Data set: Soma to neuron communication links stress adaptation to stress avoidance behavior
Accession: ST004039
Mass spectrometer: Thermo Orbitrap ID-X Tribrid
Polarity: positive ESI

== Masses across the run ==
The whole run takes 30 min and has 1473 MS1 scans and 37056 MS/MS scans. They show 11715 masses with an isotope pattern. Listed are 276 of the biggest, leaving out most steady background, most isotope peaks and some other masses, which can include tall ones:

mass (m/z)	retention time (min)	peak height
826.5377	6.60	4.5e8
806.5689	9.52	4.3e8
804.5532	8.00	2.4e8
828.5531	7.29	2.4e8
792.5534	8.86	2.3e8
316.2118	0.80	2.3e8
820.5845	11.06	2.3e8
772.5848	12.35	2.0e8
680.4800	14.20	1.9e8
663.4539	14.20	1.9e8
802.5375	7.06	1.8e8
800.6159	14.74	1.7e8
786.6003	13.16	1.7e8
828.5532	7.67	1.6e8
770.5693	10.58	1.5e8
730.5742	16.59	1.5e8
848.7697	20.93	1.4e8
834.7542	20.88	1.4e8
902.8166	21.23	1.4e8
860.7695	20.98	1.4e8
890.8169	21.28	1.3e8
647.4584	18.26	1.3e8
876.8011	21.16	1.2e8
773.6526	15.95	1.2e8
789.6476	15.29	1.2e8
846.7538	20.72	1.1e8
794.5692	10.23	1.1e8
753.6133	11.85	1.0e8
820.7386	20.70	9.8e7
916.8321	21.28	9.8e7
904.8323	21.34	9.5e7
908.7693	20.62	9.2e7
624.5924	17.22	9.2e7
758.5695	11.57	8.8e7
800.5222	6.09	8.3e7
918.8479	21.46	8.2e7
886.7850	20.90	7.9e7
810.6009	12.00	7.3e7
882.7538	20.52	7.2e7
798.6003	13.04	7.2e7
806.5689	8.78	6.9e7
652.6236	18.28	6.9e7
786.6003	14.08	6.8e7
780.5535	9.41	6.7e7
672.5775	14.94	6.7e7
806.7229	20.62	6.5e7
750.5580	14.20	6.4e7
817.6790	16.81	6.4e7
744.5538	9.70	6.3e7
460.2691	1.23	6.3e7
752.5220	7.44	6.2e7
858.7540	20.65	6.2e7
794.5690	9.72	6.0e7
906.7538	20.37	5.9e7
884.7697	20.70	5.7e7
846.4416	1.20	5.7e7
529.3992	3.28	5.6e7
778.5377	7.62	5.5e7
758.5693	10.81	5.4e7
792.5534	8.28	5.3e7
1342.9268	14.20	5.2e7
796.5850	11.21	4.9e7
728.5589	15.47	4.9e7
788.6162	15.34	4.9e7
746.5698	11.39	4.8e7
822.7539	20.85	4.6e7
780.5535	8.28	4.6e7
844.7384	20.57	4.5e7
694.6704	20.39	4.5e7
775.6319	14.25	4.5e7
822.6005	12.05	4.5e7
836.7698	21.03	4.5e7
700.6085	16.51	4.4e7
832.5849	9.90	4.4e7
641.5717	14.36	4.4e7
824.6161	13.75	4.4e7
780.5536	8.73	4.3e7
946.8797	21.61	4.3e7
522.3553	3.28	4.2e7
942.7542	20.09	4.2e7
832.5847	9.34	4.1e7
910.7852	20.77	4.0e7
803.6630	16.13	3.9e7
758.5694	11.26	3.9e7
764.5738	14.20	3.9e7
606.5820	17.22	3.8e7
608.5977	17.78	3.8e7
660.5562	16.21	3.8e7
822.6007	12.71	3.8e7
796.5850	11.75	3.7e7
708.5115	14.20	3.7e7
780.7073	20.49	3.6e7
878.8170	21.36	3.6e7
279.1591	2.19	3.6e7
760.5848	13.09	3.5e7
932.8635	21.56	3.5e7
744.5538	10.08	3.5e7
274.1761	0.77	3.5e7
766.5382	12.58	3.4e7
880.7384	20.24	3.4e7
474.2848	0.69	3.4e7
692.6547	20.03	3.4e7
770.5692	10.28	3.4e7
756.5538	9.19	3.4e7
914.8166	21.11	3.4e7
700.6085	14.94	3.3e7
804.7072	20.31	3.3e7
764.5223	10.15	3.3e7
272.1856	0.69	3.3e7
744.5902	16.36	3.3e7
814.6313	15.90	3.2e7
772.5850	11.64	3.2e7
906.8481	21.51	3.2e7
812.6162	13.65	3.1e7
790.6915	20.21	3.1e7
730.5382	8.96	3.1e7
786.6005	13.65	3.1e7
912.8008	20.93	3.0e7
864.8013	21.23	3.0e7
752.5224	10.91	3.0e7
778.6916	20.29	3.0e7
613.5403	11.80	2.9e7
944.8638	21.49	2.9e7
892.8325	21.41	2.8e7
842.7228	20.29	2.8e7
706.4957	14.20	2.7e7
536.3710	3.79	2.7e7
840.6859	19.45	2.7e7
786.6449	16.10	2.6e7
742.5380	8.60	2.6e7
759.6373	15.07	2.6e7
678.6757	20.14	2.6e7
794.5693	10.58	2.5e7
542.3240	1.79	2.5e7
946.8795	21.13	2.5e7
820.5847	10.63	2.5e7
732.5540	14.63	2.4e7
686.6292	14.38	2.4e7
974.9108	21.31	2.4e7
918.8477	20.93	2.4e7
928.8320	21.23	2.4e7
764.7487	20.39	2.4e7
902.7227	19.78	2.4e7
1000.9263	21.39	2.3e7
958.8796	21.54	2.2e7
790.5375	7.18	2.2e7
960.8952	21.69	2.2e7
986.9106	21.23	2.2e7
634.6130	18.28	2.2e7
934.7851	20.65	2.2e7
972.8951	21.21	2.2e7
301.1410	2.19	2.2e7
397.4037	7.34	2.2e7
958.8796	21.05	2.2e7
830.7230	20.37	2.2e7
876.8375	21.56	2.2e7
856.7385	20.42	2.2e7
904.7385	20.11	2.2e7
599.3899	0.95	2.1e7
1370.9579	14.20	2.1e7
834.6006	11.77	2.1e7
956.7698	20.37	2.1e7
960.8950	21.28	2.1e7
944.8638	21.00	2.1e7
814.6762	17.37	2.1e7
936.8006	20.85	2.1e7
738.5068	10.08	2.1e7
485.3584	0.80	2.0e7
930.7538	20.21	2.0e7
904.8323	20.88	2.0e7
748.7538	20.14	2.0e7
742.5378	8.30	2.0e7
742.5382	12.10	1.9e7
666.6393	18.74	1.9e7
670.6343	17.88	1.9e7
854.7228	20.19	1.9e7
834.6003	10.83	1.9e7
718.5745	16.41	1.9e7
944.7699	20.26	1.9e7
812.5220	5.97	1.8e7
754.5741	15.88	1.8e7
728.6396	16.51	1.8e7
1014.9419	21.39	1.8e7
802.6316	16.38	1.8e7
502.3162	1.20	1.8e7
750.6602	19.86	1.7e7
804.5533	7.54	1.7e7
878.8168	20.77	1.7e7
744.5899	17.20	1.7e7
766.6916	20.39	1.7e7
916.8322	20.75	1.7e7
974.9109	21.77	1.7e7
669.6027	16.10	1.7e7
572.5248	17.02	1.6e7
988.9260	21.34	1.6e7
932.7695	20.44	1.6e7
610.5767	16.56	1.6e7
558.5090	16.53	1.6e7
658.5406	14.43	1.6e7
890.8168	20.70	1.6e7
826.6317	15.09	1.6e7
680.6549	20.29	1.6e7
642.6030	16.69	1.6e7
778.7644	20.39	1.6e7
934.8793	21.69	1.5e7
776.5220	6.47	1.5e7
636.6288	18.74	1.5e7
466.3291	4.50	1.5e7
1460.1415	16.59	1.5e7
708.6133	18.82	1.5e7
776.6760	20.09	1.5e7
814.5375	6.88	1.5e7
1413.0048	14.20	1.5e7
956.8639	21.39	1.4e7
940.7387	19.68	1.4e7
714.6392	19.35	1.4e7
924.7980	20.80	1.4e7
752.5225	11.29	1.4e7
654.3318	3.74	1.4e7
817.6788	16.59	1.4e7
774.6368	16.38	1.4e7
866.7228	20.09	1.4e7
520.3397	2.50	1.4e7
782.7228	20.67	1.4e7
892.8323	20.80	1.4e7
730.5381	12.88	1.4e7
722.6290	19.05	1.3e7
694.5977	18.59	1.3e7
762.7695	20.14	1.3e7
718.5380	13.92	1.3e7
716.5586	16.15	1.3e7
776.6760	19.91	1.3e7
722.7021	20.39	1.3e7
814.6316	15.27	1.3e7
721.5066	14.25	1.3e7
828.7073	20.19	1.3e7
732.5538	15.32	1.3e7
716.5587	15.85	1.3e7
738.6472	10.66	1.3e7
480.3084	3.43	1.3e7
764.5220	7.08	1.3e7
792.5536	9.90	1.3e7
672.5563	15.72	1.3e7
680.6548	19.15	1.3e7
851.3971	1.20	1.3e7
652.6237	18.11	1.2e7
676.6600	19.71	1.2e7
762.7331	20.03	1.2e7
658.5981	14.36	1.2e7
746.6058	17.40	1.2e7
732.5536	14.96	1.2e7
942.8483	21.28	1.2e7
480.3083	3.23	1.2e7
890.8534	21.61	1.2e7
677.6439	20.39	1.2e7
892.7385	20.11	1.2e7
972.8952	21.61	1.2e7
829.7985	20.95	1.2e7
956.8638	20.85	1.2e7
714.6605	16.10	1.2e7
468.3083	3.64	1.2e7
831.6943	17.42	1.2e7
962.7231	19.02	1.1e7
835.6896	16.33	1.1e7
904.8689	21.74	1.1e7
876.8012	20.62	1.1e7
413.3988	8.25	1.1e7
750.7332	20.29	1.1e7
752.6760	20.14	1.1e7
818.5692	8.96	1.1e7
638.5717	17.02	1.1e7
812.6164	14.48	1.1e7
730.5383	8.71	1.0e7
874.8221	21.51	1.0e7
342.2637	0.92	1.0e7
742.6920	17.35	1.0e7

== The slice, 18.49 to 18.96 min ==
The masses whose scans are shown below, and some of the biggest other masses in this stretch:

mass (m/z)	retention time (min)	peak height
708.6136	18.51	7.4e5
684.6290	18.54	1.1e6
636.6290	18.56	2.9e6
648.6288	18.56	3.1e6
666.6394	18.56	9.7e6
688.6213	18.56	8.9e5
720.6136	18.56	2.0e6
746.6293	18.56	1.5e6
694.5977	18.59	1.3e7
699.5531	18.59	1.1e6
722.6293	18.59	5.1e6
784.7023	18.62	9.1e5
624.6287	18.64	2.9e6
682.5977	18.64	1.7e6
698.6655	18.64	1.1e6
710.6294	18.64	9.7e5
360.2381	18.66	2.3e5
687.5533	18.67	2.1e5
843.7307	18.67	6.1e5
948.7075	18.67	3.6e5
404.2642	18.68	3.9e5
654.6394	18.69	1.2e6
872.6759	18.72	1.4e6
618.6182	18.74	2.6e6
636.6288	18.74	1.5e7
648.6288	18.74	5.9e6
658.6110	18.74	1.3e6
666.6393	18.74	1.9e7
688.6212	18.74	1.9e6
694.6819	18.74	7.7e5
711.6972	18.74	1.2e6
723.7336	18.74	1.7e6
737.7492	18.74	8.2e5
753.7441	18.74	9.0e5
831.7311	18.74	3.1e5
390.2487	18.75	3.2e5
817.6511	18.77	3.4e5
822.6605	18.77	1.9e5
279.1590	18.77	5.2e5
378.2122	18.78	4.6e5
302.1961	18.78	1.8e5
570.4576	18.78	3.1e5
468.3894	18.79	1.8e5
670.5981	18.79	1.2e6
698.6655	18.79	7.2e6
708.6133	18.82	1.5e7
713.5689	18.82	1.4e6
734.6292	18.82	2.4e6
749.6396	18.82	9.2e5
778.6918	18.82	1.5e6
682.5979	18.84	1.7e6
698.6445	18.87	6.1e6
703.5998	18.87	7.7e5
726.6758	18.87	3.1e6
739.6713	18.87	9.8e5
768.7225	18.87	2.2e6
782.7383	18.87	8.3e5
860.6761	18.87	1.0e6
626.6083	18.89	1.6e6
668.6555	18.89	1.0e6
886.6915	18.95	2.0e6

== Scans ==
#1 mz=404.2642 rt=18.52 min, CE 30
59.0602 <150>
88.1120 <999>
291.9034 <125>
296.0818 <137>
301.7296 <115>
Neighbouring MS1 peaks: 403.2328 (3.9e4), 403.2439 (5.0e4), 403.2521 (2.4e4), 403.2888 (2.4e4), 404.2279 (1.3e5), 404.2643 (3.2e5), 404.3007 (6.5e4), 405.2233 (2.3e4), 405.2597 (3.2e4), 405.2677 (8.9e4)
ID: Best ion formula, uncertain: C20H38NO7+. A better scan would help confirm this.
Annotated peaks: 88.1120: C5H14N+

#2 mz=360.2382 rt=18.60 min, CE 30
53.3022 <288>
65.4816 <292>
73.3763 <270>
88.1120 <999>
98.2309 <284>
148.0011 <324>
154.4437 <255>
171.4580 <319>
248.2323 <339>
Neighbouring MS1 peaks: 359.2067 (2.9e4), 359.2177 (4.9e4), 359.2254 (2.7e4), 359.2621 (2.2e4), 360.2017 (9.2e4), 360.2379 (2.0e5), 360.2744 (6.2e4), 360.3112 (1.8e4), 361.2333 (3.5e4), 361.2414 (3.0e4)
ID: Best ion formula, uncertain: C18H34NO6+. A better scan would help confirm this. Much of the strong signal is not assigned to this ion.

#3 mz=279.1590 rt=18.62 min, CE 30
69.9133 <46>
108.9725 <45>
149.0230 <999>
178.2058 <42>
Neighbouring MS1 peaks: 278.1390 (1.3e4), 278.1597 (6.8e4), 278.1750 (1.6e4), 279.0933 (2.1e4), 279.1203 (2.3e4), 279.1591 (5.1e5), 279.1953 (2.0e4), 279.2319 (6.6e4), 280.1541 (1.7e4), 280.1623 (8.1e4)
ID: Composition C16H23O4+; not identified further.
Candidates for C16H22O4 [M+H]+, with the chance of each: Dibutyl phthalate, CCCCOC(=O)c1ccccc1C(=O)OCCCC 26%; Diisobutyl phthalate, CC(C)COC(=O)c1ccccc1C(=O)OCC(C)C 6%; Octyl hydrogen phthalate, CCCCCCCCOC(=O)c1ccccc1C(=O)O 5%; other 63%
Annotated peaks: 149.0230: C8H5O3+

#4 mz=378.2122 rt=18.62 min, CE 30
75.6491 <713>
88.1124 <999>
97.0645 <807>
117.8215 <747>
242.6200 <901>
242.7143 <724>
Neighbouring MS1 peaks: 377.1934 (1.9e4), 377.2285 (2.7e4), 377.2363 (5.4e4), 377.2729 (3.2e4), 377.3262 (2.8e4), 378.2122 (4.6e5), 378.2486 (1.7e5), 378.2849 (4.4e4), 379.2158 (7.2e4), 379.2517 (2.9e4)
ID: Best ion formula, uncertain: C17H32NO8+. A better scan would help confirm this. Much of the strong signal is not assigned to this ion.

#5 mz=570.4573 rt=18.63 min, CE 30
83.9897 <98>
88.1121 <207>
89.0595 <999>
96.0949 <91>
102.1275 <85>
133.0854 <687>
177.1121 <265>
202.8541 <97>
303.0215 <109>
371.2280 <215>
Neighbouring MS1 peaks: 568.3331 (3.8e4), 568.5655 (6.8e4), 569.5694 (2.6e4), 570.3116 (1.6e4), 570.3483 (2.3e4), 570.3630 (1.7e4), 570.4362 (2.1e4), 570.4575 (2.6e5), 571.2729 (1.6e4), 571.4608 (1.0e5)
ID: Composition C29H64NO9+; not identified further.
Annotated peaks: 89.0595: C4H9O2+; 133.0854: C6H13O3+; 177.1121: C8H17O4+; 371.2280: C16H35O9+

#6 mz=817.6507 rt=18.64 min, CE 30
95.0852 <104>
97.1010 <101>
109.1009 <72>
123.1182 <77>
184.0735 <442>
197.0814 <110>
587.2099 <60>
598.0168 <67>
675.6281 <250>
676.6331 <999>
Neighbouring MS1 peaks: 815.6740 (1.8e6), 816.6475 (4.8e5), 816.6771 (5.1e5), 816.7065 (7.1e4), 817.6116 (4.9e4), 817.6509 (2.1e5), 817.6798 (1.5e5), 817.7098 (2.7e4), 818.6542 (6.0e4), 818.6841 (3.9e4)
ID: Composition C46H91NO8P+; not identified further. The selected precursor is its M+1 isotope peak. The spectrum may be mixed.

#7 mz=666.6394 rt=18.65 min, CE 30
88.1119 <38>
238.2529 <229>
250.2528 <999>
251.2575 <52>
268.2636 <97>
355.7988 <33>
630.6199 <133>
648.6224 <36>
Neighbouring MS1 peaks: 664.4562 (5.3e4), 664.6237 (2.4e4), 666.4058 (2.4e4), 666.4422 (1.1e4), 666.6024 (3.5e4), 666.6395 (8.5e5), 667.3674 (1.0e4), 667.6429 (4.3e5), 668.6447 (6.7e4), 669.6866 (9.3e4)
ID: Composition C42H84NO4+; not identified further. Likely class: Sphingolipids.
Annotated peaks: 238.2529: C16H32N+; 250.2528: C17H32N+; 268.2636: C17H34NO+

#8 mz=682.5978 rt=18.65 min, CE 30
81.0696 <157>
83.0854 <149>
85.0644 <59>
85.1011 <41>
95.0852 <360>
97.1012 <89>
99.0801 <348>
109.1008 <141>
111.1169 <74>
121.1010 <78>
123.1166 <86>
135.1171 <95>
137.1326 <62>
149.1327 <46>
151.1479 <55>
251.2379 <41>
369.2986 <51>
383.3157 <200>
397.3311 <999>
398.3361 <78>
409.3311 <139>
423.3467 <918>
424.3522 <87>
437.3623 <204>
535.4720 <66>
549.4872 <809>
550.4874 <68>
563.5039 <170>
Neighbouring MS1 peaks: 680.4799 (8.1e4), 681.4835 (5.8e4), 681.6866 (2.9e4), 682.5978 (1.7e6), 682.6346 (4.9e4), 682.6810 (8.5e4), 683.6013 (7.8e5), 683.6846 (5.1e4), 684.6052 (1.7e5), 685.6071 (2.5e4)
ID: [M+NH4]+ of TG 38:1, C41H76O6 (rule-based lipid annotation).
Annotated peaks: 81.0696: C6H9+; 83.0854: C6H11+; 85.0644: C5H9O+; 85.1011: C6H13+; 95.0852: C7H11+; 97.1012: C7H13+; 99.0801: C6H11O+; 109.1008: C8H13+; 111.1169: C8H15+; 121.1010: C9H13+; 123.1166: C9H15+; 135.1171: C10H15+; 137.1326: C10H17+; 149.1327: C11H17+; 151.1479: C11H19+; 369.2986: C22H41O4+; 383.3157: C23H43O4+; 397.3311: C24H45O4+; 409.3311: C25H45O4+; 423.3467: C26H47O4+; 437.3623: C27H49O4+; 535.4720: C34H63O4+; 549.4872: C35H65O4+; 563.5039: C36H67O4+

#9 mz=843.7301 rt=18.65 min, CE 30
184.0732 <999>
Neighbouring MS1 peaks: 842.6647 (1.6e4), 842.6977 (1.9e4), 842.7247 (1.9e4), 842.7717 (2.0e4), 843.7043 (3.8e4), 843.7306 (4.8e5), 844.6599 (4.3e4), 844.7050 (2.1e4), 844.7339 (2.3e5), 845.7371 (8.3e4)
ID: [M+H]+ of SM 44:1;O2, C49H99N2O6P.
Annotated peaks: 184.0732: C5H15NO4P+

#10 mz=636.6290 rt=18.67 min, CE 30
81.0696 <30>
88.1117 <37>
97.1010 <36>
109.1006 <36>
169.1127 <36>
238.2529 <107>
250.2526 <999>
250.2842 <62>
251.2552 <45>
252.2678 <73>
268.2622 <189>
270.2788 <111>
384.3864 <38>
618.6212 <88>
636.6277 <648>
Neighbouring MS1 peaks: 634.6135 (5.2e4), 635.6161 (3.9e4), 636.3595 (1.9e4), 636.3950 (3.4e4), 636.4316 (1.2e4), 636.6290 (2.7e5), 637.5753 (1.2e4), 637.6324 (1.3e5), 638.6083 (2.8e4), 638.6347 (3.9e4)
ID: Composition C41H82NO3+; not identified further.
Annotated peaks: 238.2529: C16H32N+; 250.2526: C17H32N+; 252.2678: C17H34N+; 268.2622: C17H34NO+; 270.2788: C17H36NO+; 636.6277: precursor

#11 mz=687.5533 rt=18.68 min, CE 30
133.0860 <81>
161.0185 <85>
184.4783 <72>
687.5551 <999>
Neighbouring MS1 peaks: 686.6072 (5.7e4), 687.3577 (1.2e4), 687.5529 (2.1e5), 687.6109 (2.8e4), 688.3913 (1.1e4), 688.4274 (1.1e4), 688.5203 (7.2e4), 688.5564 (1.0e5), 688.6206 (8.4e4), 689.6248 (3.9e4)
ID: Comes out with scan 8, and together they fit one molecule, C41H76O6, as [M+NH4]+ there and [M+Na]+ here. That would make the ion C41H76NaO6+.

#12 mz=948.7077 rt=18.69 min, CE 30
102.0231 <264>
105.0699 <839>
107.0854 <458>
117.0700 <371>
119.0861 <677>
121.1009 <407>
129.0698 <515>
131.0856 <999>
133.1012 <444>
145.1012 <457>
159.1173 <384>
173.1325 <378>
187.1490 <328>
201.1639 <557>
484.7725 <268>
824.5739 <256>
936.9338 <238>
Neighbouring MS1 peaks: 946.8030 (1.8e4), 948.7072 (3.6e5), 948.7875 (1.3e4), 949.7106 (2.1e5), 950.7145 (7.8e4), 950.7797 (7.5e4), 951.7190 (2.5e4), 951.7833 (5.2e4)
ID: Likely formula C62H90O6 ([M+NH4]+, ion C62H94NO6+).
Annotated peaks: 105.0699: C8H9+; 107.0854: C8H11+; 117.0700: C9H9+; 119.0861: C9H11+; 121.1009: C9H13+; 129.0698: C10H9+; 131.0856: C10H11+; 133.1012: C10H13+; 145.1012: C11H13+; 159.1173: C12H15+; 173.1325: C13H17+; 201.1639: C15H21+

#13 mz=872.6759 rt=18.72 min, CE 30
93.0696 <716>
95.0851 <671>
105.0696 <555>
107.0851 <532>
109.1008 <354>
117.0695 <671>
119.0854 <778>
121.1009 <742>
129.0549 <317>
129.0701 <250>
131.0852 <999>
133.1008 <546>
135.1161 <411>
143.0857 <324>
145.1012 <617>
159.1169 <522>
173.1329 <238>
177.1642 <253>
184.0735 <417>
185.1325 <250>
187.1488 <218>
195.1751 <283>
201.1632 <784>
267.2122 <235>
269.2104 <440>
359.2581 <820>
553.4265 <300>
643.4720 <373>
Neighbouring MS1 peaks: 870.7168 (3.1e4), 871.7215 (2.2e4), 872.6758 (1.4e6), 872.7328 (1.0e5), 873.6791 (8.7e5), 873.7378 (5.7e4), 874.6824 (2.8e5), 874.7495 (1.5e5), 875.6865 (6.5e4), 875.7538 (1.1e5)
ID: Precursor ion composition C56H90NO6+; no structure assigned.
Annotated peaks: 93.0696: C7H9+; 95.0851: C7H11+; 105.0696: C8H9+; 107.0851: C8H11+; 109.1008: C8H13+; 117.0695: C9H9+; 119.0854: C9H11+; 121.1009: C9H13+; 129.0549: C6H9O3+; 129.0701: C10H9+; 131.0852: C10H11+; 133.1008: C10H13+; 135.1161: C10H15+; 143.0857: C11H11+; 145.1012: C11H13+; 159.1169: C12H15+; 173.1329: C13H17+; 177.1642: C13H21+; 185.1325: C14H17+; 201.1632: C15H21+; 269.2104: C16H29O3+; 359.2581: C23H35O3+; 553.4265: C39H55NO+•; 643.4720: C43H63O4+

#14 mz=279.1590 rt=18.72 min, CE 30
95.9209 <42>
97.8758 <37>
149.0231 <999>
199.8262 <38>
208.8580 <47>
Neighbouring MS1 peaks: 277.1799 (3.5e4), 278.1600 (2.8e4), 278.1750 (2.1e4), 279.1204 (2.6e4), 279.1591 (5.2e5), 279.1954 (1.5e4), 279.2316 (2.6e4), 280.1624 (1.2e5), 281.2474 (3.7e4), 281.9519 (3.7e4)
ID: Composition C16H23O4+; not identified further.
Candidates for C16H22O4 [M+H]+, with the chance of each: Dibutyl phthalate, CCCCOC(=O)c1ccccc1C(=O)OCCCC 26%; Octyl hydrogen phthalate, CCCCCCCCOC(=O)c1ccccc1C(=O)O 5%; Diisobutyl phthalate, CC(C)COC(=O)c1ccccc1C(=O)OCC(C)C 5%; other 64%
Annotated peaks: 149.0231: C8H5O3+

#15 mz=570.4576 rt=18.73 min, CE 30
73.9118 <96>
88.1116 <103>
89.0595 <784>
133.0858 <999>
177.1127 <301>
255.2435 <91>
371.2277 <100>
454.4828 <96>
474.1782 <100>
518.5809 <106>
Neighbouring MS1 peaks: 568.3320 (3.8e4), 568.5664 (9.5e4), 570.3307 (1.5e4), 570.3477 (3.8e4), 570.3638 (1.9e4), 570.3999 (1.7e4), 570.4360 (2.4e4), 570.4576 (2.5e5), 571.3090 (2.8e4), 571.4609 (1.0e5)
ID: Likely formula C29H60O9 ([M+NH4]+, ion C29H64NO9+).
Candidates for C29H60O9 [M+NH4]+, with the chance of each: CCCCCCCCCCCC(C)OCCOCCOCCOCCOCCOCCOCCOCCO 26%; CCCCCCCCCCCCCOCCOCCOCCOCCOCCOCCOCCOCCO 14%; CCCCCCCCCCC(CC)OCCOCCOCCOCCOCCOCCOCCOCCO (in silico) 4%; CCCCCCC(CCCCCC)OCCOCCOCCOCCOCCOCCOCCOCCO (in silico) 3%; other 53%
Annotated peaks: 89.0595: C4H9O2+; 133.0858: C6H13O3+; 177.1127: C8H17O4+; 371.2277: C16H35O9+

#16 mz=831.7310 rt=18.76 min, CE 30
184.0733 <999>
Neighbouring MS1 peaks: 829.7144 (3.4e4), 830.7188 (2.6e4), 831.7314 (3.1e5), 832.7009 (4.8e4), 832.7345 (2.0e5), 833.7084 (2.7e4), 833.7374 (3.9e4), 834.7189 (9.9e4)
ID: Fragments are those of a sphingomyelin. Mass fits SM 43:0;O2, C48H99N2O6P, as [M+H]+.
Annotated peaks: 184.0733: C5H15NO4P+

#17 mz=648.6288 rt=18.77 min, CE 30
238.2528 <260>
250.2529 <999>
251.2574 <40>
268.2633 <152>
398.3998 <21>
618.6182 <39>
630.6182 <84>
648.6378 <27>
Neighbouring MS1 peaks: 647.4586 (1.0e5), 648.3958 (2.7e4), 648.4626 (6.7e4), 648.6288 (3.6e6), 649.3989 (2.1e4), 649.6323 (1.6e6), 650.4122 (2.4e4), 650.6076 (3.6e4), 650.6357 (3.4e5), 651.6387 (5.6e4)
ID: Comes out with scan 7, and together they fit one molecule, C42H83NO4, as [M+H]+ there and [M+H-H2O]+ here. So this ion is probably C42H82NO3+.
Annotated peaks: 238.2528: C16H32N+; 250.2529: C17H32N+; 268.2633: C17H34NO+; 630.6182: C42H80NO2+ loss of H2O

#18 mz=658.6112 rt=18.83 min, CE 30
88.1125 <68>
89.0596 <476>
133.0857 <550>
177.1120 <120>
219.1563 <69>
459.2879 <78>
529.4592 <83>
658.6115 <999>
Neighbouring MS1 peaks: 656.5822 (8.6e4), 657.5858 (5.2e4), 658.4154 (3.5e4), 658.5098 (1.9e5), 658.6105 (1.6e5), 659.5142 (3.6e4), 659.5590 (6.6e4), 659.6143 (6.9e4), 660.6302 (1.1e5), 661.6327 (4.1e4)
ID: Comes out with scan 10, and together they fit one molecule, C41H81NO3, as [M+H]+ there and [M+Na]+ here. A weak lead: Cer 41:1;O2, C41H81NO3, [M+Na]+. The spectrum may be mixed.
Annotated peaks: 88.1125: C5H14N+; 529.4592: C33H62NaO3+; 658.6115: precursor

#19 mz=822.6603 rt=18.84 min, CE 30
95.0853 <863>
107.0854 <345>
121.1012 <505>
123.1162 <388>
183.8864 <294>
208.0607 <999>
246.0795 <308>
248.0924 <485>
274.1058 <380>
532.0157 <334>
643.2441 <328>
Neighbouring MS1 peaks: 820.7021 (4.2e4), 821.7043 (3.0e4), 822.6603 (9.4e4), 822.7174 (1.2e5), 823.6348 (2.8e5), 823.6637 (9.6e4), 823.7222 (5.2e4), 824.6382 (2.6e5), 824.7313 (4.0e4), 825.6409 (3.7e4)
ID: Best ion formula, uncertain: C52H88NO6+. The spectrum may be mixed.
Annotated peaks: 95.0853: C7H11+; 107.0854: C8H11+; 121.1012: C9H13+; 123.1162: C9H15+; 208.0607: C10H10NO4+

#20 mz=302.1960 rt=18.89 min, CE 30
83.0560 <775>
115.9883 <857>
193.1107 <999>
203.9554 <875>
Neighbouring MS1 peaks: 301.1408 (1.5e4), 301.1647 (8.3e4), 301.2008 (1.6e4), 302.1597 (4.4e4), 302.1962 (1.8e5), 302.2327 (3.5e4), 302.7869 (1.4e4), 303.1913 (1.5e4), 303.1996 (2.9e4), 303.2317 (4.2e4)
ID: Best ion formula, uncertain: C15H28NO5+. A better scan would help confirm this. Much of the strong signal is not assigned to this ion.

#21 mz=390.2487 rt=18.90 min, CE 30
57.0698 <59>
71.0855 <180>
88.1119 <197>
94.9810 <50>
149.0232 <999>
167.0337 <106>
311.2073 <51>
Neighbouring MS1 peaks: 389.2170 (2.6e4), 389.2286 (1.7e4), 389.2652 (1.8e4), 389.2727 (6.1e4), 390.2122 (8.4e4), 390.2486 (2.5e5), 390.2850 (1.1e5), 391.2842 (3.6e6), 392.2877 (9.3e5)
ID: Best ion formula, uncertain: C19H36NO7+. This ion alone may not settle the call.
Annotated peaks: 57.0698: C4H9+; 71.0855: C5H11+; 88.1119: C5H14N+; 149.0232: C8H5O3+; 167.0337: C8H7O4+

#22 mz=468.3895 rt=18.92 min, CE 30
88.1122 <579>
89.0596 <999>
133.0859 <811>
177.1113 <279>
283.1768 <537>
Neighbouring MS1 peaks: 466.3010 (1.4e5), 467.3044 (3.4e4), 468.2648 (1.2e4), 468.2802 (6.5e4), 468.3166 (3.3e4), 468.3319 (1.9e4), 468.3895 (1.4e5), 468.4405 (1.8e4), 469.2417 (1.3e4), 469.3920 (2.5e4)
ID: Best ion formula, uncertain: C24H54NO7+. The spectrum may be mixed.

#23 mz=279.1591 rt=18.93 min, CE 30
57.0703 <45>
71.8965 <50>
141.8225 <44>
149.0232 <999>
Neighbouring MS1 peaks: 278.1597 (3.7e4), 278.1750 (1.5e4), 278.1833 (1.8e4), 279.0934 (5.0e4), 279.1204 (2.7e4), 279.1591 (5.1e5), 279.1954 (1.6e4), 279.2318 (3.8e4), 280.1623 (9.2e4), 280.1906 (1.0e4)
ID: Likely formula C16H22O4 ([M+H]+, ion C16H23O4+).
Annotated peaks: 57.0703: C4H9+; 149.0232: C8H5O3+

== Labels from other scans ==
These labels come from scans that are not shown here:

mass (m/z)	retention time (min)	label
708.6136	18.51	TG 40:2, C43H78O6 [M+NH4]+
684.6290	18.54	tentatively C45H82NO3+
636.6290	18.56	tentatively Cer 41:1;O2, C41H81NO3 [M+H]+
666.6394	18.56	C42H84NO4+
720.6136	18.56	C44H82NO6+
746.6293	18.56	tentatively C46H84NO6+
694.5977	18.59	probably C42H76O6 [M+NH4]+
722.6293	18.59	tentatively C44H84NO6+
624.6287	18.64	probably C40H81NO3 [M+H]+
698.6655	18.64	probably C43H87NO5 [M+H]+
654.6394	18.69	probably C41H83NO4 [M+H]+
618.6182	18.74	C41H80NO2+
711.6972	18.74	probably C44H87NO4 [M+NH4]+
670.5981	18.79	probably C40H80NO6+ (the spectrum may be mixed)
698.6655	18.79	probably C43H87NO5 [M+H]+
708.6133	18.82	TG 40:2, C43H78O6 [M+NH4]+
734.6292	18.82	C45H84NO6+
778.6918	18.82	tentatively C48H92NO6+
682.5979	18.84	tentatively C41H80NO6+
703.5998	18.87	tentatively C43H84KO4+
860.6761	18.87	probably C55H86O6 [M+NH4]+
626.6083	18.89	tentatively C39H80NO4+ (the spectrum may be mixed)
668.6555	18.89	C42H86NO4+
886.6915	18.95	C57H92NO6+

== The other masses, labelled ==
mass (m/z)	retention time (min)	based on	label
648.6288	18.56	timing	probably [M+H-H2O]+ of the molecule that gives 666.6394 (C42H83NO4)
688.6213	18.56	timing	probably [M+Na]+ of the molecule that gives 666.6394 (C42H83NO4)
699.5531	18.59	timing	probably [M+Na]+ of the molecule that gives 694.5977 (C42H76O6)
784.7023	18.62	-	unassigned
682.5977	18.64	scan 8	TG 38:1, C41H76O6 [M+NH4]+
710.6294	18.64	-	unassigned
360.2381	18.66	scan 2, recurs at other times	tentatively C18H34NO6+ (the spectrum may be mixed) (perhaps background, or a peak's tail)
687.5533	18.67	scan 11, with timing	probably [M+Na]+ of the molecule that gives 682.5977 (TG 38:1)
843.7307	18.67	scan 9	SM 44:1;O2, C49H99N2O6P [M+H]+
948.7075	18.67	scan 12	probably C62H90O6 [M+NH4]+
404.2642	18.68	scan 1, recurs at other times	tentatively C20H38NO7+ (perhaps background, or a peak's tail)
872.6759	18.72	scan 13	C56H90NO6+
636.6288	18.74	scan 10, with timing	probably [M+H]+ of the molecule that gives 658.6110 (tentatively Cer 41:1;O2)
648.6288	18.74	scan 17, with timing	probably [M+H-H2O]+ of the molecule that gives 666.6393 (C42H83NO4)
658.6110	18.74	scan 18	tentatively Cer 41:1;O2, C41H81NO3 [M+Na]+ (the spectrum may be mixed)
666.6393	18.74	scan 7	C42H84NO4+, which with 688.6212 and 648.6288 fits [M+H]+ of C42H83NO4
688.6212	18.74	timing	probably [M+Na]+ of the molecule that gives 666.6393 (C42H83NO4)
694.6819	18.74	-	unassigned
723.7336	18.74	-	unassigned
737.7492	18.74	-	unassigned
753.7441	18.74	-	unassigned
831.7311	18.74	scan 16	SM 43:0;O2, C48H99N2O6P [M+H]+
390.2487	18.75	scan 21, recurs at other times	tentatively C19H36NO7+ (perhaps background, or a peak's tail)
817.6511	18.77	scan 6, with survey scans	probably an isotope peak of 816.6478
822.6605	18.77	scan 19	tentatively C52H88NO6+ (the spectrum may be mixed)
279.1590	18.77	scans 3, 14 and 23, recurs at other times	probably C16H22O4 [M+H]+ (perhaps background, or a peak's tail)
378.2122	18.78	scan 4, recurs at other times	tentatively C17H32NO8+ (the spectrum may be mixed) (perhaps background, or a peak's tail)
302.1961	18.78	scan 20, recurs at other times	tentatively C15H28NO5+ (the spectrum may be mixed) (perhaps background, or a peak's tail)
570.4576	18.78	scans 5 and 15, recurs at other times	probably C29H60O9 [M+NH4]+ (perhaps background, or a peak's tail)
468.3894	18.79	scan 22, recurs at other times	tentatively C24H54NO7+ (the spectrum may be mixed) (perhaps background, or a peak's tail)
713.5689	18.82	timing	probably [M+Na]+ of the molecule that gives 708.6133 (TG 40:2)
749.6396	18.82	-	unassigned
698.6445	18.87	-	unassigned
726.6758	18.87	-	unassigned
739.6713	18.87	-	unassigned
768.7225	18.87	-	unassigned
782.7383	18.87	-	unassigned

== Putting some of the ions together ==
- At 18.56 min, 3 masses probably come from one molecule, C42H83NO4: 666.6394 [M+H]+, 688.6213 [M+Na]+ and 648.6288 [M+H-H2O]+.
- At 18.59 min, 2 masses probably come from one molecule, C42H76O6: 694.5977 [M+NH4]+ and 699.5531 [M+Na]+.
- At 18.64 min, 2 masses probably come from one molecule, TG 38:1 (C41H76O6): 682.5977 [M+NH4]+ and 687.5533 [M+Na]+.
- At 18.74 min, 2 masses probably come from one molecule, tentatively Cer 41:1;O2 (C41H81NO3): 658.6110 [M+Na]+ and 636.6288 [M+H]+.
- At 18.74 min, 3 masses probably come from one molecule, C42H83NO4: 666.6393 [M+H]+, 688.6212 [M+Na]+ and 648.6288 [M+H-H2O]+.
- At 18.82 min, 2 masses probably come from one molecule, TG 40:2 (C43H78O6): 708.6133 [M+NH4]+ and 713.5689 [M+Na]+.